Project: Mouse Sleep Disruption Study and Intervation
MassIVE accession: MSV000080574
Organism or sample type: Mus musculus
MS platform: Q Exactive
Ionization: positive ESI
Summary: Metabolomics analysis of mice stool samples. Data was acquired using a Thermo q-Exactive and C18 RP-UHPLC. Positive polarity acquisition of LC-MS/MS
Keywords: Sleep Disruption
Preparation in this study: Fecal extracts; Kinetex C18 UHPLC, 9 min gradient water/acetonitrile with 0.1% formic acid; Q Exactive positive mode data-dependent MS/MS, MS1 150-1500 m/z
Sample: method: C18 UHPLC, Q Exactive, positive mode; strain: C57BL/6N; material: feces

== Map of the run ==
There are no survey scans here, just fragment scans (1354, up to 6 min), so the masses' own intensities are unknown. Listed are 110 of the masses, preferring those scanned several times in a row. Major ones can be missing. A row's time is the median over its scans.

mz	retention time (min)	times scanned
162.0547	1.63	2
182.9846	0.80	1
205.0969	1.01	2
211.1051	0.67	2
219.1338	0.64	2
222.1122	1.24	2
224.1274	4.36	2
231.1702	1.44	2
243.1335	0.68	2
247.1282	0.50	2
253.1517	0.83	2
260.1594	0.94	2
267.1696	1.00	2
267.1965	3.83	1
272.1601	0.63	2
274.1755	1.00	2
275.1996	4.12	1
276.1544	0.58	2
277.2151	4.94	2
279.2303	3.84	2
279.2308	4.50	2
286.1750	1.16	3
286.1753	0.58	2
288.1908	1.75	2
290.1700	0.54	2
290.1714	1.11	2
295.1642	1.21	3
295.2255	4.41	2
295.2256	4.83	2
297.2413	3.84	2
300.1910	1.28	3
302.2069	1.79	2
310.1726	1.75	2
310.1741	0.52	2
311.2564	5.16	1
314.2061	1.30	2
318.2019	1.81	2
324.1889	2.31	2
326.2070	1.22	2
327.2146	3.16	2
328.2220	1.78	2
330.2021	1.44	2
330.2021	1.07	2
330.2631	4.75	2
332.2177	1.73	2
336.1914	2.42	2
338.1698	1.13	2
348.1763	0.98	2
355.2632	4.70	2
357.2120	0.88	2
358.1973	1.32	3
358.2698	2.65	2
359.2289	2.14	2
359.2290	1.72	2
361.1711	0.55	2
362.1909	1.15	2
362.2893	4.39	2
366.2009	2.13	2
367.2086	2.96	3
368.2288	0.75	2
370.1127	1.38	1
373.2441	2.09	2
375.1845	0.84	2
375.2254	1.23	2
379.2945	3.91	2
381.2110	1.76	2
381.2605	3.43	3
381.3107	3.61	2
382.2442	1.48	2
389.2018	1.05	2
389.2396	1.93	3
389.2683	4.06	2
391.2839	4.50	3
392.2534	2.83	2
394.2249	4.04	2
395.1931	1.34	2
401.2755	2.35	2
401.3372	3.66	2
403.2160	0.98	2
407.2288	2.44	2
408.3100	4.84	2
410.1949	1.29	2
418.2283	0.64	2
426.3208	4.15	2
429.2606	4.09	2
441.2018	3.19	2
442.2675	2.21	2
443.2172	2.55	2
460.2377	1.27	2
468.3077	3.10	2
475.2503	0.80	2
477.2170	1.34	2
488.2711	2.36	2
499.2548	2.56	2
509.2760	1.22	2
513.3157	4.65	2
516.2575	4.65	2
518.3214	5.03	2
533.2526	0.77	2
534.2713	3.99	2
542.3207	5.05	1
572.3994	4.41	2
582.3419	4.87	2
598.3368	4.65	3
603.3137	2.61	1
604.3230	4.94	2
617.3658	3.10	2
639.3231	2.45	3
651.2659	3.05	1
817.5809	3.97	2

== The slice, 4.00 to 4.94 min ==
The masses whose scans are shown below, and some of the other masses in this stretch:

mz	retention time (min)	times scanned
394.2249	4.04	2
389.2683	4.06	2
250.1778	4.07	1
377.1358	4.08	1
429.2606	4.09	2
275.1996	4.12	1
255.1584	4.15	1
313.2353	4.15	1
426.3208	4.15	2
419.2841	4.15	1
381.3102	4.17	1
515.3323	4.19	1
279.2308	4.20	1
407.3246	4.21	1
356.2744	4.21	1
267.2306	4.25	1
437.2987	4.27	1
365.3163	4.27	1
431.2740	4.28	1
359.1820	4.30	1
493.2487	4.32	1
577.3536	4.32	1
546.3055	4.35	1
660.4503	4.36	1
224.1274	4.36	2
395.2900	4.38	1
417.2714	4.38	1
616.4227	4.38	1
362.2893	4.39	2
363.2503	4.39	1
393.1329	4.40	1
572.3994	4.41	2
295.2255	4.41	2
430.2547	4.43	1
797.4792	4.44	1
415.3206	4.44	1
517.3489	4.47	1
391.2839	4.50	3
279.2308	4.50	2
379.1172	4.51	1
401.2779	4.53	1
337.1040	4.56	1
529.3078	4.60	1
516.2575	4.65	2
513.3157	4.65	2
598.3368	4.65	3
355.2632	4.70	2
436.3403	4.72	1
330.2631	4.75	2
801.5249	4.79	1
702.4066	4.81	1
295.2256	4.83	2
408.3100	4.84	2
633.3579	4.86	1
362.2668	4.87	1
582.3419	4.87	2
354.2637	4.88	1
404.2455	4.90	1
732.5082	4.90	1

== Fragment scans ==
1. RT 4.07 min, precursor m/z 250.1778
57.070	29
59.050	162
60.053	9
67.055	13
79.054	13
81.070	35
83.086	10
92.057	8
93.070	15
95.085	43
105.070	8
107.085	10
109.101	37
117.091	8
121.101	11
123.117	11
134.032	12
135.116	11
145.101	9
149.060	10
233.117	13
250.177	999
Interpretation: Tentatively 13-aminotridec-8-enoic acid, NCCCCC=CCCCCCCC(=O)O or a related isomer (C13H25NO2, [M+Na]+). Likely class: Fatty Acyls. This ion alone may not settle the call.
Assigned peaks: 250.177 = C13H25NNaO2+ precursor; 145.101 = C11H13+; 135.116 = C10H15+; 123.117 = C9H15+; 121.101 = C9H13+; 117.091 = C6H13O2+; 109.101 = C8H13+; 107.085 = C8H11+; 105.070 = C8H9+; 95.085 = C7H11+; 93.070 = C7H9+; 83.086 = C6H11+; 81.070 = C6H9+; 79.054 = C6H7+; 67.055 = C5H7+; 59.050 = C3H7O+; 57.070 = C4H9+

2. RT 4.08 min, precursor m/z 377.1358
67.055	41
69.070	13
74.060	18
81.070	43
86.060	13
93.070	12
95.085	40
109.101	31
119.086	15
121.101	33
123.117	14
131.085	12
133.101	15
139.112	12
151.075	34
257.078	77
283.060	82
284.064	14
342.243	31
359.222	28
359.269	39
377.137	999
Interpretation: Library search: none. No confident formula. Fragments with one fitting formula: 133.101 C10H13+, 131.085 C10H11+, 123.117 C9H15+, 121.101 C9H13+, 119.086 C9H11+, 109.101 C8H13+, 95.085 C7H11+, 93.070 C7H9+, 86.060 C4H8NO+, 81.070 C6H9+, 74.060 C3H8NO+, 69.070 C5H9+, 67.055 C5H7+.

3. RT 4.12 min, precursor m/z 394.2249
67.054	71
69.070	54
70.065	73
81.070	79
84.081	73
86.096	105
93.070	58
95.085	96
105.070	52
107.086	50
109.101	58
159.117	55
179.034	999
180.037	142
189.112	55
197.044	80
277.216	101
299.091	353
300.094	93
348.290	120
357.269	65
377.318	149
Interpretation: Ion formula probably C18H36NO6S+. This scan alone may not settle the call.
Assigned peaks: 197.044 = C9H9O5+; 189.112 = C9H17O4+; 179.034 = C9H7O4+; 159.117 = C12H15+; 109.101 = C8H13+; 107.086 = C8H11+; 105.070 = C8H9+; 95.085 = C7H11+; 93.070 = C7H9+; 81.070 = C6H9+; 69.070 = C5H9+; 67.054 = C5H7+

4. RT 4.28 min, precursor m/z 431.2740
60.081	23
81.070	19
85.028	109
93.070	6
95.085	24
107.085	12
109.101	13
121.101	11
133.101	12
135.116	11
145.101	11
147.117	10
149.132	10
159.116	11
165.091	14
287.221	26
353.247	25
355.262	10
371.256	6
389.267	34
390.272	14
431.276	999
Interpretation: Tentatively Muricholic acid, CC(CCC(=O)O)C1CCC2C3C(O)C(O)C4CC(O)CCC4(C)C3CCC12C or a related isomer (C24H40O5, [M+Na]+). This scan alone may not settle the call.
Candidates for C24H40O5 [M+Na]+, with the chance of each: Muricholic acid, CC(CCC(=O)O)C1CCC2C3C(O)C(O)C4CC(O)CCC4(C)C3CCC12C, p=9%; 3alpha,11beta,12beta-Trihydroxy-5beta-cholan-24-oic Acid, CC(CCC(=O)O)C1CCC2C3CCC4CC(O)CCC4(C)C3C(O)C(O)C12C, p=5%; 1,3,12-Trihydroxycholan-24-oic acid, CC(CCC(=O)O)C1CCC2C3CCC4CC(O)CC(O)C4(C)C3CC(O)C12C, p=4%; not listed, p=82%
Assigned peaks: 431.276 = C24H40NaO5+ precursor; 371.256 = C22H36NaO3+ (C2H4O2 lost); 287.221 = C16H31O4+; 165.091 = C10H13O2+; 159.116 = C12H15+; 149.132 = C11H17+; 147.117 = C11H15+; 145.101 = C11H13+; 135.116 = C10H15+; 133.101 = C10H13+; 121.101 = C9H13+; 109.101 = C8H13+; 107.085 = C8H11+; 95.085 = C7H11+; 93.070 = C7H9+; 85.028 = C4H5O2+; 81.070 = C6H9+

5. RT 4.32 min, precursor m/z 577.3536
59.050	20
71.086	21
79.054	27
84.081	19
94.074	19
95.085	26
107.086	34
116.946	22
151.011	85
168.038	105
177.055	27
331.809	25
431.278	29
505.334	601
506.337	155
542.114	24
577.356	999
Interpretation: Ion formula probably C27H54NaO11+. This scan alone may not settle the call.
Candidates for C27H54O11 [M+Na]+, with the chance of each: CCCCCCCCOCCOCCOCCOCCOCCOCCOCCOCCOCCC(=O)O, p=32%; not listed, p=68%
Assigned peaks: 577.356 = C27H54NaO11+ precursor; 177.055 = C10H9O3+; 107.086 = C8H11+; 95.085 = C7H11+; 79.054 = C6H7+

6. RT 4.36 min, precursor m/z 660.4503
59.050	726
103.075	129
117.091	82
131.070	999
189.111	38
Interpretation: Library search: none. Tentative formulas, best first: C35H66NO8S+ 0.33. Fragments with one fitting formula: 59.050 C3H7O+.

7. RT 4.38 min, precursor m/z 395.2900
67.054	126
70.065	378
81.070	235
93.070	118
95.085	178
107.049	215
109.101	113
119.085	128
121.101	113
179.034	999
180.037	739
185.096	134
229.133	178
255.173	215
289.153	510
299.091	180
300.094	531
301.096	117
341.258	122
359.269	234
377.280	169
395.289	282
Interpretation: Ion formula probably C22H39N2O4+.
Assigned peaks: 395.289 = C22H39N2O4+ precursor; 377.280 = C22H37N2O3+ (H2O lost); 359.269 = C22H35N2O2+ (2 H2O lost); 341.258 = C22H33N2O+ (3 H2O lost); 185.096 = C13H13O+; 179.034 = C9H7O4+; 121.101 = C9H13+; 119.085 = C9H11+; 109.101 = C8H13+; 107.049 = C7H7O+; 95.085 = C7H11+; 93.070 = C7H9+; 81.070 = C6H9+; 70.065 = C4H8N+; 67.054 = C5H7+

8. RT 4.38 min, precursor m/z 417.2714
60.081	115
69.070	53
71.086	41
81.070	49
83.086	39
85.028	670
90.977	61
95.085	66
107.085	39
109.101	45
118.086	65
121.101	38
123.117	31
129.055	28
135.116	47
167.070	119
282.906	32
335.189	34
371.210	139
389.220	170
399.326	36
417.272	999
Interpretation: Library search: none. No confident formula. Fragments with one fitting formula: 135.116 C10H15+, 121.101 C9H13+, 118.086 C5H12NO2+, 109.101 C8H13+, 107.085 C8H11+, 95.085 C7H11+, 85.028 C4H5O2+, 83.086 C6H11+, 81.070 C6H9+, 71.086 C5H11+, 69.070 C5H9+, 60.081 C3H10N+. Often a marker: 85.028 (the acylcarnitine marker); isomers are possible.

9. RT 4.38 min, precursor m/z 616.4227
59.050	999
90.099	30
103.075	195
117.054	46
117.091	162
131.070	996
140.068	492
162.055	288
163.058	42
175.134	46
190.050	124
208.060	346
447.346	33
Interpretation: Ion formula probably C29H62NO12+.
Assigned peaks: 208.060 = C10H10NO4+; 190.050 = C10H8NO3+; 175.134 = C9H19O3+; 162.055 = C9H8NO2+; 131.070 = C6H11O3+; 117.091 = C6H13O2+; 117.054 = C5H9O3+; 103.075 = C5H11O2+; 59.050 = C3H7O+

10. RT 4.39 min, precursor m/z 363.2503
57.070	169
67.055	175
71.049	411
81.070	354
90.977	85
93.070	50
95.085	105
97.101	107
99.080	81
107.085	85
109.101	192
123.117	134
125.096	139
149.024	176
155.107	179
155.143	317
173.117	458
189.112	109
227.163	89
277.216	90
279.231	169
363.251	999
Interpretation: Ion formula probably C20H36NaO4+.
Assigned peaks: 363.251 = C20H36NaO4+ precursor; 279.231 = C18H31O2+ (C2H5NaO2 lost); 277.216 = C18H29O2+; 227.163 = C13H23O3+; 189.112 = C9H17O4+; 173.117 = C9H17O3+; 155.143 = C10H19O+; 155.107 = C9H15O2+; 125.096 = C8H13O+; 123.117 = C9H15+; 109.101 = C8H13+; 107.085 = C8H11+; 99.080 = C6H11O+; 97.101 = C7H13+; 95.085 = C7H11+; 93.070 = C7H9+; 81.070 = C6H9+; 71.049 = C4H7O+; 67.055 = C5H7+; 57.070 = C4H9+

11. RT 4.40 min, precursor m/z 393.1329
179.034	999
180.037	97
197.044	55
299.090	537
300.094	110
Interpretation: Likely formula C23H20O6 ([M+H]+, ion C23H21O6+). Likely class: Diarylheptanoids.
Candidates for C23H20O6 [M+H]+, with the chance of each: COc1cc(O)c(Cc2ccccc2O)c(O)c1C(=O)C=Cc1ccc(O)cc1, p=7%; COc1cc(O)c(Cc2ccccc2O)c2c1C(=O)CC(c1ccc(O)cc1)O2 (in silico), p=4%; Methylphelligrin B, COc1cc(O)c2c(c1Cc1ccccc1O)OC(c1ccc(O)cc1)CC2=O, p=4%; not listed, p=85%
Assigned peaks: 299.090 = C17H15O5+ (C6H6O lost); 197.044 = C9H9O5+; 179.034 = C9H7O4+

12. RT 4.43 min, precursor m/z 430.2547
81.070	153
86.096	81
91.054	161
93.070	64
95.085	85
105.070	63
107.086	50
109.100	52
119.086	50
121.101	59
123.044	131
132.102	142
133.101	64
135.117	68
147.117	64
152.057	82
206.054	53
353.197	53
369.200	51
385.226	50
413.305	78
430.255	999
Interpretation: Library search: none. Tentative formulas, best first: C20H36N3O7+ 0.10. Fragments with one fitting formula: 147.117 C11H15+, 135.117 C10H15+, 133.101 C10H13+, 123.044 C7H7O2+, 121.101 C9H13+, 119.086 C9H11+, 109.100 C8H13+, 107.086 C8H11+, 105.070 C8H9+, 95.085 C7H11+, 93.070 C7H9+, 91.054 C7H7+, 86.096 C5H12N+, 81.070 C6H9+. Often a marker: 91.054 (benzyl or tropylium), 86.096 (leucine or isoleucine immonium); isomers are possible.

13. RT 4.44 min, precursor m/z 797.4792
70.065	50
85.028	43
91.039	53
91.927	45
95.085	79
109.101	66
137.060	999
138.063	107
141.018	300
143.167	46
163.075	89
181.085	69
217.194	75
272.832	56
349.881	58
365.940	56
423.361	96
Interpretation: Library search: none. No confident formula. Fragments with one fitting formula: 109.101 C8H13+, 95.085 C7H11+, 91.039 C3H7O3+.

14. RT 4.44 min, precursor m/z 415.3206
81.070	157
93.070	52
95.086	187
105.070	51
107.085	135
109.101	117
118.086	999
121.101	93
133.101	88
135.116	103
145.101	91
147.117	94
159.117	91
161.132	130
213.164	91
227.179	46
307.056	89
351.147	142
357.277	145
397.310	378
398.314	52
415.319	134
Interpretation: Composition C27H43O3+; not identified further. Likely class: Steroids and steroid derivatives.
Assigned peaks: 415.319 = C27H43O3+ precursor; 397.310 = C27H41O2+ (H2O lost); 357.277 = C24H37O2+ (C3H6O lost); 227.179 = C17H23+; 213.164 = C16H21+; 161.132 = C12H17+; 159.117 = C12H15+; 147.117 = C11H15+; 145.101 = C11H13+; 135.116 = C10H15+; 133.101 = C10H13+; 121.101 = C9H13+; 109.101 = C8H13+; 107.085 = C8H11+; 105.070 = C8H9+; 95.086 = C7H11+; 93.070 = C7H9+; 81.070 = C6H9+

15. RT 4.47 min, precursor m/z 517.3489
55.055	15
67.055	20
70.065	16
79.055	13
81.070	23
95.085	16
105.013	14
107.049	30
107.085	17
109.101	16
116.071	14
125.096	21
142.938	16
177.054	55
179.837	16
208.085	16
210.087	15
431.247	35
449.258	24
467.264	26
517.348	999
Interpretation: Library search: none. No confident formula. Fragments with one fitting formula: 116.071 C5H10NO2+, 109.101 C8H13+, 107.085 C8H11+, 95.085 C7H11+, 81.070 C6H9+, 79.055 C6H7+, 70.065 C4H8N+, 67.055 C5H7+, 55.055 C4H7+. Often a marker: 70.065 (proline immonium); isomers are possible.

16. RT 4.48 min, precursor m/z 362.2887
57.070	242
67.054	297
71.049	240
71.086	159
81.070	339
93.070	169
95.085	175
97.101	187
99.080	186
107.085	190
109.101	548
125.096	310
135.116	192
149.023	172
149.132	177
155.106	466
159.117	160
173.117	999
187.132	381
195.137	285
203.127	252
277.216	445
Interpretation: Likely formula C19H36O5 ([M+NH4]+, ion C19H40NO5+). Likely class: Fatty Acyls.
Assigned peaks: 277.216 = C18H29O2+; 203.127 = C10H19O4+; 195.137 = C12H19O2+; 187.132 = C10H19O3+; 173.117 = C9H17O3+; 159.117 = C12H15+; 155.106 = C9H15O2+; 149.132 = C11H17+; 135.116 = C10H15+; 125.096 = C8H13O+; 109.101 = C8H13+; 107.085 = C8H11+; 99.080 = C6H11O+; 97.101 = C7H13+; 95.085 = C7H11+; 93.070 = C7H9+; 81.070 = C6H9+; 71.086 = C5H11+; 71.049 = C4H7O+; 67.054 = C5H7+; 57.070 = C4H9+

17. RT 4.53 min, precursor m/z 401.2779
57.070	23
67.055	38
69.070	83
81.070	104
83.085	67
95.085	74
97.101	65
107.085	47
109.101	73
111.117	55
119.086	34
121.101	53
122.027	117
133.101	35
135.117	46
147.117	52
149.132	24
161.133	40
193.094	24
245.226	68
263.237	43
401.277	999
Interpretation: Ion formula probably C22H38N2NaO3+. This ion alone may not settle the call.
Assigned peaks: 401.277 = C22H38N2NaO3+ precursor; 263.237 = C18H31O+; 245.226 = C18H29+; 193.094 = C8H14N2NaO2+; 161.133 = C12H17+; 149.132 = C11H17+; 147.117 = C11H15+; 135.117 = C10H15+; 133.101 = C10H13+; 121.101 = C9H13+; 119.086 = C9H11+; 111.117 = C8H15+; 109.101 = C8H13+; 107.085 = C8H11+; 97.101 = C7H13+; 95.085 = C7H11+; 83.085 = C6H11+; 81.070 = C6H9+; 69.070 = C5H9+; 67.055 = C5H7+; 57.070 = C4H9+

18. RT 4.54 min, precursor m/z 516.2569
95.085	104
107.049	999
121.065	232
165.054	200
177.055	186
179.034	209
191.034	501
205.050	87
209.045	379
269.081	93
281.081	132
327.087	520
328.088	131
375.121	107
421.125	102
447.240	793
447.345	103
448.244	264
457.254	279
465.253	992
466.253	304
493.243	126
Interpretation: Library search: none. No confident formula. Fragments with one fitting formula: 107.049 C7H7O+, 95.085 C7H11+.

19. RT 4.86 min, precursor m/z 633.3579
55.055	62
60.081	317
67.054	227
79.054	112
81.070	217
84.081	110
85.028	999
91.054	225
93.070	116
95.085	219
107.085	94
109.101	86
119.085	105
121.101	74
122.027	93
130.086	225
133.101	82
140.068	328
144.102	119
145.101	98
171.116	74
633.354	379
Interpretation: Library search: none. No confident formula. Fragments with one fitting formula: 171.116 C13H15+, 145.101 C11H13+, 133.101 C10H13+, 121.101 C9H13+, 119.085 C9H11+, 109.101 C8H13+, 107.085 C8H11+, 95.085 C7H11+, 93.070 C7H9+, 91.054 C7H7+, 85.028 C4H5O2+, 84.081 C5H10N+, 81.070 C6H9+, 79.054 C6H7+, 67.054 C5H7+, 60.081 C3H10N+, 55.055 C4H7+. Often a marker: 91.054 (benzyl or tropylium), 85.028 (the acylcarnitine marker); isomers are possible.

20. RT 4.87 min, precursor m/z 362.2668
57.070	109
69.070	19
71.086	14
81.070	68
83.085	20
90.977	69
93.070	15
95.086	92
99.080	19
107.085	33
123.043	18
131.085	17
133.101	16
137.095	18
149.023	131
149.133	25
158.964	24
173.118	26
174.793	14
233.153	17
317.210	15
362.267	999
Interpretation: Likely formula C20H37NO3 ([M+Na]+, ion C20H37NNaO3+).
Assigned peaks: 362.267 = C20H37NNaO3+ precursor; 317.210 = C18H30NaO3+ (C2H7N lost); 173.118 = C9H17O3+; 149.133 = C11H17+; 137.095 = C9H13O+; 133.101 = C10H13+; 131.085 = C10H11+; 123.043 = C7H7O2+; 107.085 = C8H11+; 99.080 = C6H11O+; 95.086 = C7H11+; 93.070 = C7H9+; 83.085 = C6H11+; 81.070 = C6H9+; 71.086 = C5H11+; 69.070 = C5H9+; 57.070 = C4H9+

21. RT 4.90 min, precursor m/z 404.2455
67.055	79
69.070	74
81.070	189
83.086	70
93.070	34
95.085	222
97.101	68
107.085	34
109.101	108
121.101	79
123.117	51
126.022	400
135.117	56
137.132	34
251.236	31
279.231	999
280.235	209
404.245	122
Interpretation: Ion formula probably C20H38NO5S+.
Assigned peaks: 404.245 = C20H38NO5S+ precursor; 279.231 = C18H31O2+; 135.117 = C10H15+; 126.022 = C2H8NO3S+; 123.117 = C9H15+; 121.101 = C9H13+; 109.101 = C8H13+; 97.101 = C7H13+; 95.085 = C7H11+; 83.086 = C6H11+; 81.070 = C6H9+; 69.070 = C5H9+; 67.055 = C5H7+

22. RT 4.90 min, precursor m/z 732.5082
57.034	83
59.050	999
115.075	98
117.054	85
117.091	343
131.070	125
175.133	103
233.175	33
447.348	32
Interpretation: Ion formula probably C35H74NO14+.
Candidates for C35H70O14 [M+NH4]+, with the chance of each: CC(O)COC(C)COC(C)COC(C)COC(C)COC(C)COC(C)COC(C)COC(C)COC(C)COC(C)COCC(=O)O (in silico), p=10%; not listed, p=90%
Assigned peaks: 175.133 = C9H19O3+; 131.070 = C6H11O3+; 117.091 = C6H13O2+; 117.054 = C5H9O3+; 115.075 = C6H11O2+; 59.050 = C3H7O+; 57.034 = C3H5O+

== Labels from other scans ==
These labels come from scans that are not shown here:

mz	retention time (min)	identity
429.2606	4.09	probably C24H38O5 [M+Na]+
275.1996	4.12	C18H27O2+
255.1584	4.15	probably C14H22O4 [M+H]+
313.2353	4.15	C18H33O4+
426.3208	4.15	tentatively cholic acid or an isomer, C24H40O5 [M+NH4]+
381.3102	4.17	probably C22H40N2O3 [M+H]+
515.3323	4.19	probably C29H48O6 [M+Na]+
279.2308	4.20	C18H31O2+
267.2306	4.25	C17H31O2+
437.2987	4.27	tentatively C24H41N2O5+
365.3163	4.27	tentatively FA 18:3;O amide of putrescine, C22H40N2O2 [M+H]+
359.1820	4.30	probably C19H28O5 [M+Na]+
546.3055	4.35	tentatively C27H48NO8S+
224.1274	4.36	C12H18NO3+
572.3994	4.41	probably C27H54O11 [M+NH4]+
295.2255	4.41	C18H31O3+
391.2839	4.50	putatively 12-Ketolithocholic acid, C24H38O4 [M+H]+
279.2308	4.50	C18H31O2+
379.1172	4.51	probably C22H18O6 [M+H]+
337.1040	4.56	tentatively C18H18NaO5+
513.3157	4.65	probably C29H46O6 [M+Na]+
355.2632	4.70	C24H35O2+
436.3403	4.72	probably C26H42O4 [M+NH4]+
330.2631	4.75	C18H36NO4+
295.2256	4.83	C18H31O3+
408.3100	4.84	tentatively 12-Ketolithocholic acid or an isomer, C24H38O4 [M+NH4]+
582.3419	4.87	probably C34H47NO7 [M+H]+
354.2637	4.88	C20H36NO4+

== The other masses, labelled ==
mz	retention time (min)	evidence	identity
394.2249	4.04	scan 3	tentatively C18H36NO6S+
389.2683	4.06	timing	probably [M+H-H2O]+ of the molecule that gives 429.2606 (C24H38O5)
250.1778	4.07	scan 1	tentatively 13-aminotridec-8-enoic acid or an isomer, C13H25NO2 [M+Na]+
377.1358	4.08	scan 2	unlabelled
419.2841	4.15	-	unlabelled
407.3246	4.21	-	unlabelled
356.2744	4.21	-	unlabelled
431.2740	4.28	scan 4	tentatively Muricholic acid or an isomer, C24H40O5 [M+Na]+
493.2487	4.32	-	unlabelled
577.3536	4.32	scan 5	tentatively C27H54NaO11+
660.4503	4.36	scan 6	unlabelled
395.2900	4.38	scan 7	tentatively C22H39N2O4+
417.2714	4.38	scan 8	unlabelled
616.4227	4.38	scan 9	tentatively C29H62NO12+
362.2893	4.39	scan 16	probably C19H36O5 [M+NH4]+
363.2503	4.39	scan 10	tentatively C20H36NaO4+
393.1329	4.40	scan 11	probably C23H20O6 [M+H]+
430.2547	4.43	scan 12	unlabelled
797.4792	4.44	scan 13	unlabelled
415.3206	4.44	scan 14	C27H43O3+
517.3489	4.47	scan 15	unlabelled
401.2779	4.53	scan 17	tentatively C22H38N2NaO3+
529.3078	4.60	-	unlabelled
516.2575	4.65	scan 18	unlabelled
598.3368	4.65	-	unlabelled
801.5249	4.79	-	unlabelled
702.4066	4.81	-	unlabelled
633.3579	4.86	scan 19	unlabelled
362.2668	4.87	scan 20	probably C20H37NO3 [M+Na]+
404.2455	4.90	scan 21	tentatively C20H38NO5S+
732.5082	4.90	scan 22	tentatively C35H74NO14+

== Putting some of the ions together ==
- At 4.09 min, 2 masses probably come from one molecule, C24H38O5: 429.2606 [M+Na]+ and 389.2683 [M+H-H2O]+.